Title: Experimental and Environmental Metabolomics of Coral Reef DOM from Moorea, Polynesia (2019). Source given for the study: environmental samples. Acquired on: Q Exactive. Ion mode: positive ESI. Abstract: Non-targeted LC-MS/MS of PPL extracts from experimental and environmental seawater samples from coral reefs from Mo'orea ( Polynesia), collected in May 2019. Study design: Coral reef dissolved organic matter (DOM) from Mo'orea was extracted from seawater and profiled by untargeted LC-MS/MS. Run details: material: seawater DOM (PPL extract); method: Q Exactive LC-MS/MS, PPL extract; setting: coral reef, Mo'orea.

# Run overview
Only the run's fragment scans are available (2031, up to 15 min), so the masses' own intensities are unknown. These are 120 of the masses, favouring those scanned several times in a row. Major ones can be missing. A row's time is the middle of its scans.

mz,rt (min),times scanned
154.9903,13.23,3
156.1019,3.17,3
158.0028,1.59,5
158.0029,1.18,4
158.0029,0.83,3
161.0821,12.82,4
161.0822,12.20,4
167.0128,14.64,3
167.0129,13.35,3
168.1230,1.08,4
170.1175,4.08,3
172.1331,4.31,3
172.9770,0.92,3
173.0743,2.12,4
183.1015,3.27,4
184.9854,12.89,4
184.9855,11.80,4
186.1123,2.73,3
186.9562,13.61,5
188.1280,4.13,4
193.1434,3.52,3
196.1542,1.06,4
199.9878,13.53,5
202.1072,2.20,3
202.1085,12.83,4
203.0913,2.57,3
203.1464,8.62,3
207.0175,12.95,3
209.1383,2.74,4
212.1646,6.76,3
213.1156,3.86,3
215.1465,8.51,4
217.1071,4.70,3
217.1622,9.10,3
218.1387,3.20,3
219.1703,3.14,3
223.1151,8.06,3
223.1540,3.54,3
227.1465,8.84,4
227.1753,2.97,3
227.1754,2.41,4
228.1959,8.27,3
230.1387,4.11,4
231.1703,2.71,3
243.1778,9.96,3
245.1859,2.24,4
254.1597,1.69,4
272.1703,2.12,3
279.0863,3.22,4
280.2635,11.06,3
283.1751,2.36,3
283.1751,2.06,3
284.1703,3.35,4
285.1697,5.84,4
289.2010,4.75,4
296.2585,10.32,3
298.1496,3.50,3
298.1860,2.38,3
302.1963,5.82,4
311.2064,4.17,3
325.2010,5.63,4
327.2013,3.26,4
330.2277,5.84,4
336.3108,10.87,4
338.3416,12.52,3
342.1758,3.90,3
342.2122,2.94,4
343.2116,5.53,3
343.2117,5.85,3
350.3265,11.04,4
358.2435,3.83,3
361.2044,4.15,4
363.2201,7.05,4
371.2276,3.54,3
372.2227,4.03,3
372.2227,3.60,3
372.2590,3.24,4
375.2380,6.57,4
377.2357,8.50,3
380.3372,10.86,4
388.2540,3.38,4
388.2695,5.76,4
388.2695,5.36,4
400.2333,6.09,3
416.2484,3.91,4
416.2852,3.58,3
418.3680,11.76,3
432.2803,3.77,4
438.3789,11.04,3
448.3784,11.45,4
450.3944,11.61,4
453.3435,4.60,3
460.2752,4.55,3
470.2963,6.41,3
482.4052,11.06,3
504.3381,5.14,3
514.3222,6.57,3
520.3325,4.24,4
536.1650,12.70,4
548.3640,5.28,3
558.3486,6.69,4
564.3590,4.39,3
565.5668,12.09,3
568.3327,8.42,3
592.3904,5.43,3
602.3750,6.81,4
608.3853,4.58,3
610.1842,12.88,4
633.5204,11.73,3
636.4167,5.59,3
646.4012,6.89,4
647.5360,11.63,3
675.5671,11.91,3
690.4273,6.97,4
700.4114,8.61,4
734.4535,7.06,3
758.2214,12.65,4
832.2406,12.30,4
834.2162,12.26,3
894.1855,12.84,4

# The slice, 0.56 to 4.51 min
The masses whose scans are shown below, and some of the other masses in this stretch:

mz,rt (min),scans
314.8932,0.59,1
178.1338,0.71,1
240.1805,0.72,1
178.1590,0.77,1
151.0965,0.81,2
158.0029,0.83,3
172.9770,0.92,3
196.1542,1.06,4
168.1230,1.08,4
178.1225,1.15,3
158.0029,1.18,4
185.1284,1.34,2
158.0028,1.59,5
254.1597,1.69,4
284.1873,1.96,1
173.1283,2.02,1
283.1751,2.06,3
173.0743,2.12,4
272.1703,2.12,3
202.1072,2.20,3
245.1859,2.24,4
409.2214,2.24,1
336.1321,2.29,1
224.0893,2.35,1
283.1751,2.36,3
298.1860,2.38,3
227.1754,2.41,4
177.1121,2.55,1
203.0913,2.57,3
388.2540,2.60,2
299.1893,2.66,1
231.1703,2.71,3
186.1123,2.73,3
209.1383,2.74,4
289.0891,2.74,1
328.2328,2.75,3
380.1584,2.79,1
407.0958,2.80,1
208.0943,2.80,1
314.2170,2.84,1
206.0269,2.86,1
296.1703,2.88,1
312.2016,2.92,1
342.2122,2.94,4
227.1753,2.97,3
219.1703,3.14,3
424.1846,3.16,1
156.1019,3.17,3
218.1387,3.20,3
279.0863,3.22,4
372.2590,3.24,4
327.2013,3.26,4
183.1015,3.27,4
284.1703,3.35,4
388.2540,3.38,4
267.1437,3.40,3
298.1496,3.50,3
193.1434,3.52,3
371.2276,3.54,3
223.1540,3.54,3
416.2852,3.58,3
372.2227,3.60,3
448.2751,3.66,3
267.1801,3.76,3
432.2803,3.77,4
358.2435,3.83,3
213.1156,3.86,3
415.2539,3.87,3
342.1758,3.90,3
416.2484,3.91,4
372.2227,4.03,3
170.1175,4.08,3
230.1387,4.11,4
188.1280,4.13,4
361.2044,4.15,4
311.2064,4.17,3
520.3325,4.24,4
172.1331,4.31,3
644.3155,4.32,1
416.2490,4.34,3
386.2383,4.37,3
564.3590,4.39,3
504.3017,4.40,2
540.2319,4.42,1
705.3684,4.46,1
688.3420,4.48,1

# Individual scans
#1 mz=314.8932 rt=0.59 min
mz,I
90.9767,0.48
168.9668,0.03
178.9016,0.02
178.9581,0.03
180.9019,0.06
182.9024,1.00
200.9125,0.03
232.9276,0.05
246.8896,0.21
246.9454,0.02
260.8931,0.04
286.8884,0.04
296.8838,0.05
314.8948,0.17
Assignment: Reads as inorganic or metal-containing ion.

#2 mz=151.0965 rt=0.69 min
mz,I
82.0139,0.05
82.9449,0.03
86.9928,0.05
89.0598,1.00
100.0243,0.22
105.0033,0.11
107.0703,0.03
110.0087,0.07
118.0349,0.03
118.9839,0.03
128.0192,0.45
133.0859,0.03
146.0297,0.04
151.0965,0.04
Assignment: Likely Triethylene glycol, OCCOCCOCCO (C6H14O4, [M+H]+). Likely class: Organooxygen compounds.
Structure candidates for C6H14O4 [M+H]+, most likely first: Triethylene glycol, OCCOCCOCCO (0.80); none of these (0.20)
Fragment ions: 89.0598 C4H9O2+ from *CCOCCO; 151.0965 C6H15O4+ (precursor)

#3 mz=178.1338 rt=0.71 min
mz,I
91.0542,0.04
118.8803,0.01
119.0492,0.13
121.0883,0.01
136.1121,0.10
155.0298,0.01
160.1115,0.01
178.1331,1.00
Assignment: Best ion formula, uncertain: C10H16N3+.
Fragment ions: 91.0542 C7H7+; 136.1121 C9H14N+; 178.1331 C10H16N3+ (precursor)

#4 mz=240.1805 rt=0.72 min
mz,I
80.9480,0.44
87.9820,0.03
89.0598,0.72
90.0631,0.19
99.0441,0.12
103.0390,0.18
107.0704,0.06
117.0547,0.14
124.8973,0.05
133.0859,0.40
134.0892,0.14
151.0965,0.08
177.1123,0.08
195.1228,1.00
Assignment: Tentatively 3,6,9,12-Tetraoxatetradecan-1-ol, CCOCCOCCOCCOCCO (C10H22O5, [M+NH4]+). Likely class: Organooxygen compounds.
Structure candidates for C10H22O5 [M+NH4]+, most likely first: 3,6,9,12-Tetraoxatetradecan-1-ol, CCOCCOCCOCCOCCO (0.70); none of these (0.30)
Fragment ions: 89.0598 C4H9O2+; 99.0441 C5H7O2+; 103.0390 C4H7O3+; 107.0704 C4H11O3+; 117.0547 C5H9O3+; 151.0965 C6H15O4+; 177.1123 C8H17O4+; 195.1228 C8H19O5+

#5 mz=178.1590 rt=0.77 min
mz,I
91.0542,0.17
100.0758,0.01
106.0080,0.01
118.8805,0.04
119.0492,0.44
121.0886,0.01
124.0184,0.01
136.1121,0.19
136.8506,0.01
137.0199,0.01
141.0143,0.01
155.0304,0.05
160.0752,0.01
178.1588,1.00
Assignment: Likely formula C12H19N ([M+H]+, ion C12H20N+).

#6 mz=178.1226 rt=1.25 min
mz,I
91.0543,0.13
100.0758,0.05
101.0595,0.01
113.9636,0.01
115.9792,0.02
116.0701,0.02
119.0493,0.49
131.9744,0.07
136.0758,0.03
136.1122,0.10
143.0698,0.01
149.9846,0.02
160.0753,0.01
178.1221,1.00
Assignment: Likely formula C11H15NO ([M+H]+, ion C11H16NO+). This scan alone may not settle the call.
Fragment ions: 91.0543 C7H7+; 100.0758 C5H10NO+; 119.0493 C8H7O+; 136.0758 C8H10NO+; 136.1122 C9H14N+; 178.1221 C11H16NO+ (precursor)

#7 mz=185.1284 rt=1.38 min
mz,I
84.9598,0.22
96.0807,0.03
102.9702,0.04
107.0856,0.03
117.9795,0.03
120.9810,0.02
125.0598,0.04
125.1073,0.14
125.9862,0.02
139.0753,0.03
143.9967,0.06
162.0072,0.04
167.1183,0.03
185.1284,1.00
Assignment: Best ion formula, uncertain: C9H17N2O2+. This spectrum alone may not be enough to confirm it.

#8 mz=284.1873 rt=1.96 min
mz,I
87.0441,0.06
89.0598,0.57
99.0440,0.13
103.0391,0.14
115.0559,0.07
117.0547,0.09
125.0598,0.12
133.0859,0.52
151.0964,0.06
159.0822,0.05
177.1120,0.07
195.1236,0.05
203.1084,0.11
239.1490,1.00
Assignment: By mass alone: 151.0964 C6H15O4+, 133.0859 C6H13O3+, 125.0598 C7H9O2+, 117.0547 C5H9O3+, 103.0391 C4H7O3+, 99.0440 C5H7O2+, 89.0598 C4H9O2+, 87.0441 C4H7O2+. Possible markers: 133.0859 (polyethylene glycol unit), 89.0598 (polyethylene glycol unit).

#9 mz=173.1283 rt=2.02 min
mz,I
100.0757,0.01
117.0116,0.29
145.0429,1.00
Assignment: Best ion formula, uncertain: C8H17N2O2+. This scan alone may not settle the call.

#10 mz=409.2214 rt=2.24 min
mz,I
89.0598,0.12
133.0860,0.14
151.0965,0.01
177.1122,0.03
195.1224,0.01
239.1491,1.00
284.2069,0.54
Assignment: By mass alone: 133.0860 C6H13O3+, 89.0598 C4H9O2+.

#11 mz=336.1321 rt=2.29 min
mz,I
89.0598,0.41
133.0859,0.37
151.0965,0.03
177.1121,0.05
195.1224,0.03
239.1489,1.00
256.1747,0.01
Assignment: Tentatively O=S(=O)(O)OCCOCCOCCOCCOCCO (C10H22O9S, [M+NH4]+).
Structure candidates for C10H22O9S [M+NH4]+, most likely first: O=S(=O)(O)OCCOCCOCCOCCOCCO (0.69); none of these (0.31)
Fragment ions: 89.0598 C4H9O2+; 133.0859 C6H13O3+; 177.1121 C8H17O4+; 239.1489 C10H23O6+

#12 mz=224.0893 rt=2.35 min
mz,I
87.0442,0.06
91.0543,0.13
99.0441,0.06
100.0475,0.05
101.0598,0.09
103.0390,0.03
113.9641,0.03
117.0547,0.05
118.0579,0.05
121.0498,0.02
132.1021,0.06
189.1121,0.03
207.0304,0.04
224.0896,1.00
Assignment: Best ion formula, uncertain: C9H15NNaO4+.
Fragment ions: 87.0442 C4H7O2+; 91.0543 C7H7+; 99.0441 C5H7O2+; 101.0598 C5H9O2+; 103.0390 C4H7O3+; 117.0547 C5H9O3+; 121.0498 C4H9O4+; 132.1021 C6H14NO2+; 224.0896 C9H15NNaO4+ (precursor)

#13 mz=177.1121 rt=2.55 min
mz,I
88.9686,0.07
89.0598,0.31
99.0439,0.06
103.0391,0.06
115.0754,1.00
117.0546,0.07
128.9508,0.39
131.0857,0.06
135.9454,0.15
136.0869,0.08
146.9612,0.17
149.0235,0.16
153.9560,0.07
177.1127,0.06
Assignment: Likely formula C8H16O4 ([M+H]+, ion C8H17O4+).
Fragment ions: 89.0598 C4H9O2+; 99.0439 C5H7O2+; 103.0391 C4H7O3+; 115.0754 C6H11O2+; 117.0546 C5H9O3+; 177.1127 C8H17O4+ (precursor)

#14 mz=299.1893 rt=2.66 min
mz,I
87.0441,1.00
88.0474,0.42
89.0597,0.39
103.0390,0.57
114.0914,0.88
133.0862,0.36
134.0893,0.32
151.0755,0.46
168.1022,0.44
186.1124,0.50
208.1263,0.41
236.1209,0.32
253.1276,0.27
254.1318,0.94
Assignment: Best ion formula, uncertain: C12H28NO7+. What was isolated is the M+1 isotope of that ion.

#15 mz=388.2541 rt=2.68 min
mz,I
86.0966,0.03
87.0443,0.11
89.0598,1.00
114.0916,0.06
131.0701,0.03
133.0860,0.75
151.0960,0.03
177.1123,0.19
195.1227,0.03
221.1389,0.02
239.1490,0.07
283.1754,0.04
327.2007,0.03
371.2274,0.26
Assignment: Likely Octaethylene glycol, OCCOCCOCCOCCOCCOCCOCCOCCO (C16H34O9, [M+NH4]+). Likely class: Organooxygen compounds.
Structure candidates for C16H34O9 [M+NH4]+, most likely first: Octaethylene glycol, OCCOCCOCCOCCOCCOCCOCCOCCO (0.89); none of these (0.11)
Fragment ions: 87.0443 C4H7O2+; 89.0598 C4H9O2+ from *CCOCCO; 133.0860 C6H13O3+ from *CCOCCOCCO; 177.1123 C8H17O4+ from *CCOCCOCCOCCO; 239.1490 C10H23O6+ from *OCCOCCOCCOCCOCCO; 371.2274 C16H35O9+

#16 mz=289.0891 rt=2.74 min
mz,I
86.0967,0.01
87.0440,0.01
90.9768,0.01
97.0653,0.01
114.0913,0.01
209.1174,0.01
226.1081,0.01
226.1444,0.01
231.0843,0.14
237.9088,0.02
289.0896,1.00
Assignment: Best ion formula, uncertain: C10H18NaO8+. This ion alone may not settle the call.
Fragment ions: 87.0440 C4H7O2+; 97.0653 C6H9O+; 231.0843 C8H16NaO6+; 289.0896 C10H18NaO8+ (precursor)

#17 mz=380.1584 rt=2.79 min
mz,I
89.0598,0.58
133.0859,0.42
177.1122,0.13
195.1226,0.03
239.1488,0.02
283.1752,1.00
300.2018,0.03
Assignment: Tentatively O=S(=O)(O)OCCOCCOCCOCCOCCOCCO (C12H26O10S, [M+NH4]+). Likely class: Organic sulfuric acids and derivatives.
Structure candidates for C12H26O10S [M+NH4]+, most likely first: O=S(=O)(O)OCCOCCOCCOCCOCCOCCO (0.51); none of these (0.49)
Fragment ions: 89.0598 C4H9O2+; 133.0859 C6H13O3+; 177.1122 C8H17O4+; 283.1752 C12H27O7+

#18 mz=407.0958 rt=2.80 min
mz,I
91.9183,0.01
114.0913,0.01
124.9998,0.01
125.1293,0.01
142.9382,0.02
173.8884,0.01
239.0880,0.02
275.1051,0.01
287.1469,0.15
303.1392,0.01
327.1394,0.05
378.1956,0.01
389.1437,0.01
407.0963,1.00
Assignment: Appears at about the same time as scan 17, and together they fit one molecule, C12H26O10S, as [M+NH4]+ there and [M+2Na-H]+ here. From this scan alone: Mass differences fit SO3 to 327.1394. By mass alone: 114.0913 C6H12NO+.

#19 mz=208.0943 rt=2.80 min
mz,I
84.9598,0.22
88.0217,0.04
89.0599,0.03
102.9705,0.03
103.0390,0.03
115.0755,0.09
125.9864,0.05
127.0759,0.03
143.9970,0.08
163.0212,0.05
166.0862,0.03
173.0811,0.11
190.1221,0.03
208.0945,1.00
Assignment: Ion formula C9H15NNaO3+; adduct and structure open. This ion alone may not settle the call.

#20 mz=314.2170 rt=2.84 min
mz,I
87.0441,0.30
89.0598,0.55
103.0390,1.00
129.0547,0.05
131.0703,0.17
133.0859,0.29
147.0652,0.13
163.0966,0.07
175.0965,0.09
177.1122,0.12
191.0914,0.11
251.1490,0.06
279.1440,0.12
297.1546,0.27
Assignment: Best ion formula, uncertain: C13H32NO7+.
Fragment ions: 87.0441 C4H7O2+; 89.0598 C4H9O2+; 103.0390 C4H7O3+; 129.0547 C6H9O3+; 131.0703 C6H11O3+; 133.0859 C6H13O3+; 147.0652 C6H11O4+; 163.0966 C7H15O4+; 251.1490 C11H23O6+

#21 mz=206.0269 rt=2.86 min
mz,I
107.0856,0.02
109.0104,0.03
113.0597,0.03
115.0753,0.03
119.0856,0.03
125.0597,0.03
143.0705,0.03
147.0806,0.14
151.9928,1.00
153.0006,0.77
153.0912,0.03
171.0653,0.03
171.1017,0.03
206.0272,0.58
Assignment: Ranked ion formulas (unconfirmed): C10H8NO2S+, score 0.96.

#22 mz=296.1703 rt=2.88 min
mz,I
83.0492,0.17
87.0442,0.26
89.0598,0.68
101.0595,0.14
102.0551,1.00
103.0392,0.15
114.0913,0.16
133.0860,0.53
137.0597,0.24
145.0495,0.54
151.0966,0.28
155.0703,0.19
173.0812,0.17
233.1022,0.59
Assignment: Likely formula C12H25NO7 ([M+H]+, ion C12H26NO7+).
Fragment ions: 83.0492 C5H7O+; 87.0442 C4H7O2+; 89.0598 C4H9O2+; 101.0595 C5H9O2+; 102.0551 C4H8NO2+; 103.0392 C4H7O3+; 114.0913 C6H12NO+; 133.0860 C6H13O3+; 137.0597 C8H9O2+; 145.0495 C6H9O4+; 151.0966 C6H15O4+; 155.0703 C8H11O3+; 233.1022 C10H17O6+

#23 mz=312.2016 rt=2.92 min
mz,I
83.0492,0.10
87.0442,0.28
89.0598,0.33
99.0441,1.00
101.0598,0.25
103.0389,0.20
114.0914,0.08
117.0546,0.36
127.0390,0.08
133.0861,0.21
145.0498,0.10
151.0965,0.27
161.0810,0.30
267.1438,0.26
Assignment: Best ion formula, uncertain: C13H30NO7+.
Fragment ions: 83.0492 C5H7O+; 87.0442 C4H7O2+; 89.0598 C4H9O2+; 99.0441 C5H7O2+; 101.0598 C5H9O2+; 103.0389 C4H7O3+; 117.0546 C5H9O3+; 127.0390 C6H7O3+; 133.0861 C6H13O3+; 145.0498 C6H9O4+; 151.0965 C6H15O4+; 161.0810 C7H13O4+; 267.1438 C11H23O7+

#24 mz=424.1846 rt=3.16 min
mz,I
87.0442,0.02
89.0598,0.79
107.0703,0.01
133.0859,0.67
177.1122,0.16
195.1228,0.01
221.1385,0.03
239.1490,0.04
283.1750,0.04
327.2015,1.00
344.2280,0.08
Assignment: Tentatively O=S(=O)(O)OCCOCCOCCOCCOCCOCCOCCO (C14H30O11S, [M+NH4]+). Likely class: Organic sulfuric acids and derivatives.
Structure candidates for C14H30O11S [M+NH4]+, most likely first: O=S(=O)(O)OCCOCCOCCOCCOCCOCCOCCO (0.59); none of these (0.41)
Fragment ions: 89.0598 C4H9O2+; 133.0859 C6H13O3+; 177.1122 C8H17O4+; 327.2015 C14H31O8+

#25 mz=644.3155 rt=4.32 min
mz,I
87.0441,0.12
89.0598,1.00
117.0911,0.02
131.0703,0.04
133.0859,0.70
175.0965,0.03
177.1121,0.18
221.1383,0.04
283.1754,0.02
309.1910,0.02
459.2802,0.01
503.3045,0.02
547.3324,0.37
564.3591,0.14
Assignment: Tentatively O=S(=O)(O)OCCOCCOCCOCCOCCOCCOCCOCCOCCOCCOCCOCCO (C24H50O16S, [M+NH4]+).
Structure candidates for C24H50O16S [M+NH4]+, most likely first: O=S(=O)(O)OCCOCCOCCOCCOCCOCCOCCOCCOCCOCCOCCOCCO (0.64); none of these (0.36)
Fragment ions: 87.0441 C4H7O2+; 89.0598 C4H9O2+; 133.0859 C6H13O3+; 177.1121 C8H17O4+; 547.3324 C24H51O13+

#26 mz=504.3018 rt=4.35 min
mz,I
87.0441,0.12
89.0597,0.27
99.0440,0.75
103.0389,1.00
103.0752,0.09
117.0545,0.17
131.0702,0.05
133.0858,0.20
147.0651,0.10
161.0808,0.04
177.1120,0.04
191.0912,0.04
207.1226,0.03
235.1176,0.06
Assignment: Likely formula C21H42O12 ([M+NH4]+, ion C21H46NO12+). Likely class: Carboxylic acids and derivatives.
Structure candidates for C21H42O12 [M+NH4]+, most likely first: O=C(O)CCOCCOCCOCCOCCOCCOCCOCCOCCOCCO (0.26); O=C(CCOCCOCCOCCOCCOCCOCCOCCOCCO)OCCO (in silico) (0.07); none of these (0.67)
Fragment ions: 87.0441 C4H7O2+; 89.0597 C4H9O2+; 99.0440 C5H7O2+; 103.0389 C4H7O3+; 103.0752 C5H11O2+; 117.0545 C5H9O3+; 131.0702 C6H11O3+; 133.0858 C6H13O3+; 147.0651 C6H11O4+; 161.0808 C7H13O4+; 177.1120 C8H17O4+; 191.0912 C8H15O5+; 235.1176 C10H19O6+

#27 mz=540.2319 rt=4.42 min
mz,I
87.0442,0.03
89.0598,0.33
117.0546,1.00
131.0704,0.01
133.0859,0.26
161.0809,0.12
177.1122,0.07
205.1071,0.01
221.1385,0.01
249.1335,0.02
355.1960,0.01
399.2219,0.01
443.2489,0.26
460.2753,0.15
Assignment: Mass differences fit SO3 to 460.2753. By mass alone: 161.0809 C7H13O4+, 133.0859 C6H13O3+, 117.0546 C5H9O3+, 89.0598 C4H9O2+. Possible markers: 133.0859 (polyethylene glycol unit), 89.0598 (polyethylene glycol unit). Ranked ion formulas (unconfirmed): C19H42NO14S+, score 0.10.

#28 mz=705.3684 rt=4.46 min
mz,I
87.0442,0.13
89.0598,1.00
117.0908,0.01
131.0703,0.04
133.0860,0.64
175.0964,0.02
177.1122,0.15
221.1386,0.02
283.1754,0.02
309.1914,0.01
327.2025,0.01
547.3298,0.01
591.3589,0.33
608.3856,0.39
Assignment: By mass alone: 133.0860 C6H13O3+, 89.0598 C4H9O2+, 87.0442 C4H7O2+. Possible markers: 133.0860 (polyethylene glycol unit), 89.0598 (polyethylene glycol unit). Ranked ion formulas (unconfirmed): C38H59O8P2+, score 0.26.

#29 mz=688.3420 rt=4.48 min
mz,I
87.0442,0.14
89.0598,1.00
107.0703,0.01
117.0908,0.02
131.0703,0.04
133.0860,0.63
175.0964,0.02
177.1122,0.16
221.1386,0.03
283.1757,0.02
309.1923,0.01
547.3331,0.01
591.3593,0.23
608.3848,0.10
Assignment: Best ion formula, uncertain: C26H58NO17S+.
Structure candidates for C26H54O17S [M+NH4]+, most likely first: O=S(=O)(O)OCCOCCOCCOCCOCCOCCOCCOCCOCCOCCOCCOCCOCCO (0.49); none of these (0.51)
Fragment ions: 87.0442 C4H7O2+; 89.0598 C4H9O2+; 131.0703 C6H11O3+; 133.0860 C6H13O3+; 177.1122 C8H17O4+; 591.3593 C26H55O14+

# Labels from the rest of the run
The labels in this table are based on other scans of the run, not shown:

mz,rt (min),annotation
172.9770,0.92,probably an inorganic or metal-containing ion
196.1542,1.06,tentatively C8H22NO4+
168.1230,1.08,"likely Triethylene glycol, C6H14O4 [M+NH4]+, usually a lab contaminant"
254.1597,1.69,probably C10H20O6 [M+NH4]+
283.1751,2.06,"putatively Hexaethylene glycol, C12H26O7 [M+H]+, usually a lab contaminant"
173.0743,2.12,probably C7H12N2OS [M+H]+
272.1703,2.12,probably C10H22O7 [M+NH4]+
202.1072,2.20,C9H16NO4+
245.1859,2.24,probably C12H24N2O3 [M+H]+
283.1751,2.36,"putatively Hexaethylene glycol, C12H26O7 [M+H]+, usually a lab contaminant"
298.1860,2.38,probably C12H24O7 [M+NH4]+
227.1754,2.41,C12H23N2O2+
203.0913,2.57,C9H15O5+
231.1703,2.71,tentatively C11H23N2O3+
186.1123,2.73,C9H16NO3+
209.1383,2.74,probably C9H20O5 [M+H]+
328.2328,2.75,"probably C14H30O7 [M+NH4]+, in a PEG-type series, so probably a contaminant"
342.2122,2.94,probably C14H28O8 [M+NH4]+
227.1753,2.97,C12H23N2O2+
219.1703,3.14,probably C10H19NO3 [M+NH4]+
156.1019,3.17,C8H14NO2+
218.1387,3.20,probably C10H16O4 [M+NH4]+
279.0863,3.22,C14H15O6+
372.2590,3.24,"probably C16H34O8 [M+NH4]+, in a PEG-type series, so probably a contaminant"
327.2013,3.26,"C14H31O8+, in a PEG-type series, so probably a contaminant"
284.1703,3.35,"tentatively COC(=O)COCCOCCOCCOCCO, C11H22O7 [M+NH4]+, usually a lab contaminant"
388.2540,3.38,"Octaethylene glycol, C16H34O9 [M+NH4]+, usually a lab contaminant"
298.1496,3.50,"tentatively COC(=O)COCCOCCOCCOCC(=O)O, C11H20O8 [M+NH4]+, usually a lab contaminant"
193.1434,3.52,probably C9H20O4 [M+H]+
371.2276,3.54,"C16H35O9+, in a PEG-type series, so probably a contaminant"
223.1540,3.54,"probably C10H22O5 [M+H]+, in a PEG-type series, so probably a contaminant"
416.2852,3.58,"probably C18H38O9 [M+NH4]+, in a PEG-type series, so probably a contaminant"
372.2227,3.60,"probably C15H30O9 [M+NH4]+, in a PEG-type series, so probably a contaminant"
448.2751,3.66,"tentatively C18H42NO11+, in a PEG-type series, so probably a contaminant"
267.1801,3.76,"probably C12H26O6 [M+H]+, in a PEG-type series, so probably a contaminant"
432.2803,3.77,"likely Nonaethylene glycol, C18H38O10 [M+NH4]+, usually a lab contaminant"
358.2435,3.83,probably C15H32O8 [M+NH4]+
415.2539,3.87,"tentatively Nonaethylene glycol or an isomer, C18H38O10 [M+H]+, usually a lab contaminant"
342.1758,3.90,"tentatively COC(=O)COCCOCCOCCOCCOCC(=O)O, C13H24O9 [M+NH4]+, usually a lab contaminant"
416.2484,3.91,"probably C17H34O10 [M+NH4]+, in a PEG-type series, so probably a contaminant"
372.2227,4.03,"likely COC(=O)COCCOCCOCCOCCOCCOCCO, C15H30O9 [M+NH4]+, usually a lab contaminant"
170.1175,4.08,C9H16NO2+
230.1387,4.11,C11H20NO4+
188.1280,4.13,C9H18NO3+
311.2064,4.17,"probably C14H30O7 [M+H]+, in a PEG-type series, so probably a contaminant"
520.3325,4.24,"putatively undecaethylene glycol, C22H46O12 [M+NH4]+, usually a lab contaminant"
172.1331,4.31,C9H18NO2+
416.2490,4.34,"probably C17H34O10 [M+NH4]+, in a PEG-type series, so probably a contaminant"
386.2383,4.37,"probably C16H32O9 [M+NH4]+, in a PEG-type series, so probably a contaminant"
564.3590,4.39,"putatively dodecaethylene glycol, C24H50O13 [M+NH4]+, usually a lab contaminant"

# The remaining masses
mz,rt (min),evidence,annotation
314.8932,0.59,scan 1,probably an inorganic or metal-containing ion
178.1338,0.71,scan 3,tentatively C10H16N3+
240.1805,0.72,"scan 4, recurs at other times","tentatively 3,6,9,12-Tetraoxatetradecan-1-ol, C10H22O5 [M+NH4]+, usually a lab contaminant (perhaps background, or a peak's tail)"
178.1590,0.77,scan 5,probably C12H19N [M+H]+
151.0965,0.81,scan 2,"likely Triethylene glycol, C6H14O4 [M+H]+, usually a lab contaminant"
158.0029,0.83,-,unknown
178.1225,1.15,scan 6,probably C11H15NO [M+H]+
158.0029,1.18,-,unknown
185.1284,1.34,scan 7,tentatively C9H17N2O2+
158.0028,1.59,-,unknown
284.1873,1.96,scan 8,unknown
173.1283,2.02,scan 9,tentatively C8H17N2O2+
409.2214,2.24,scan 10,unknown
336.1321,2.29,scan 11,"tentatively O=S(=O)(O)OCCOCCOCCOCCOCCO, C10H22O9S [M+NH4]+, usually a lab contaminant"
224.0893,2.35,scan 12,tentatively C9H15NNaO4+
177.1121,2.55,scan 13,probably C8H16O4 [M+H]+
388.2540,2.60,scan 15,"likely Octaethylene glycol, C16H34O9 [M+NH4]+, usually a lab contaminant"
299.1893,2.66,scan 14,perhaps an isotope peak of C12H28NO7+
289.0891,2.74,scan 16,tentatively C10H18NaO8+
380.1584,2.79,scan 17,"tentatively O=S(=O)(O)OCCOCCOCCOCCOCCOCCO, C12H26O10S [M+NH4]+, usually a lab contaminant"
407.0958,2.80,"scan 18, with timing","probably [M+2Na-H]+ of the molecule that gives 380.1584 (tentatively O=S(=O)(O)OCCOCCOCCOCCOCCOCCO), usually a lab contaminant"
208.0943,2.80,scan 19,probably C9H15NNaO3+
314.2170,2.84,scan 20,tentatively C13H32NO7+
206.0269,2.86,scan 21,unknown
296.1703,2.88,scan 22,probably C12H25NO7 [M+H]+
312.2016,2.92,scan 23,tentatively C13H30NO7+
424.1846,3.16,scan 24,"tentatively O=S(=O)(O)OCCOCCOCCOCCOCCOCCOCCO, C14H30O11S [M+NH4]+, usually a lab contaminant"
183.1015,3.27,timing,probably [M+H-H2O]+ of the molecule that gives 218.1387 (C10H16O4)
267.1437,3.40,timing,"probably [M+H]+ of the molecule that gives 284.1703 (tentatively COC(=O)COCCOCCOCCOCCO), usually a lab contaminant"
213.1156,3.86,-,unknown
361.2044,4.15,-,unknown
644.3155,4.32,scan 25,"tentatively O=S(=O)(O)OCCOCCOCCOCCOCCOCCOCCOCCOCCOCCOCCOCCO, C24H50O16S [M+NH4]+, usually a lab contaminant"
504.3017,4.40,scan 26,"probably C21H42O12 [M+NH4]+, in a PEG-type series, so probably a contaminant"
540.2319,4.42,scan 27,unknown
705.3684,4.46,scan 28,unknown
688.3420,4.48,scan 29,"tentatively C26H58NO17S+, in a PEG-type series, so probably a contaminant"

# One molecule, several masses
- At 2.79 min, 2 masses probably come from one molecule, tentatively O=S(=O)(O)OCCOCCOCCOCCOCCOCCO (C12H26O10S), usually a lab contaminant: 380.1584 [M+NH4]+ and 407.0958 [M+2Na-H]+.
- At 3.20 min, 2 masses probably come from one molecule, C10H16O4: 218.1387 [M+NH4]+ and 183.1015 [M+H-H2O]+.
- At 3.35 min, 2 masses probably come from one molecule, tentatively COC(=O)COCCOCCOCCOCCO (C11H22O7), usually a lab contaminant: 284.1703 [M+NH4]+ and 267.1437 [M+H]+.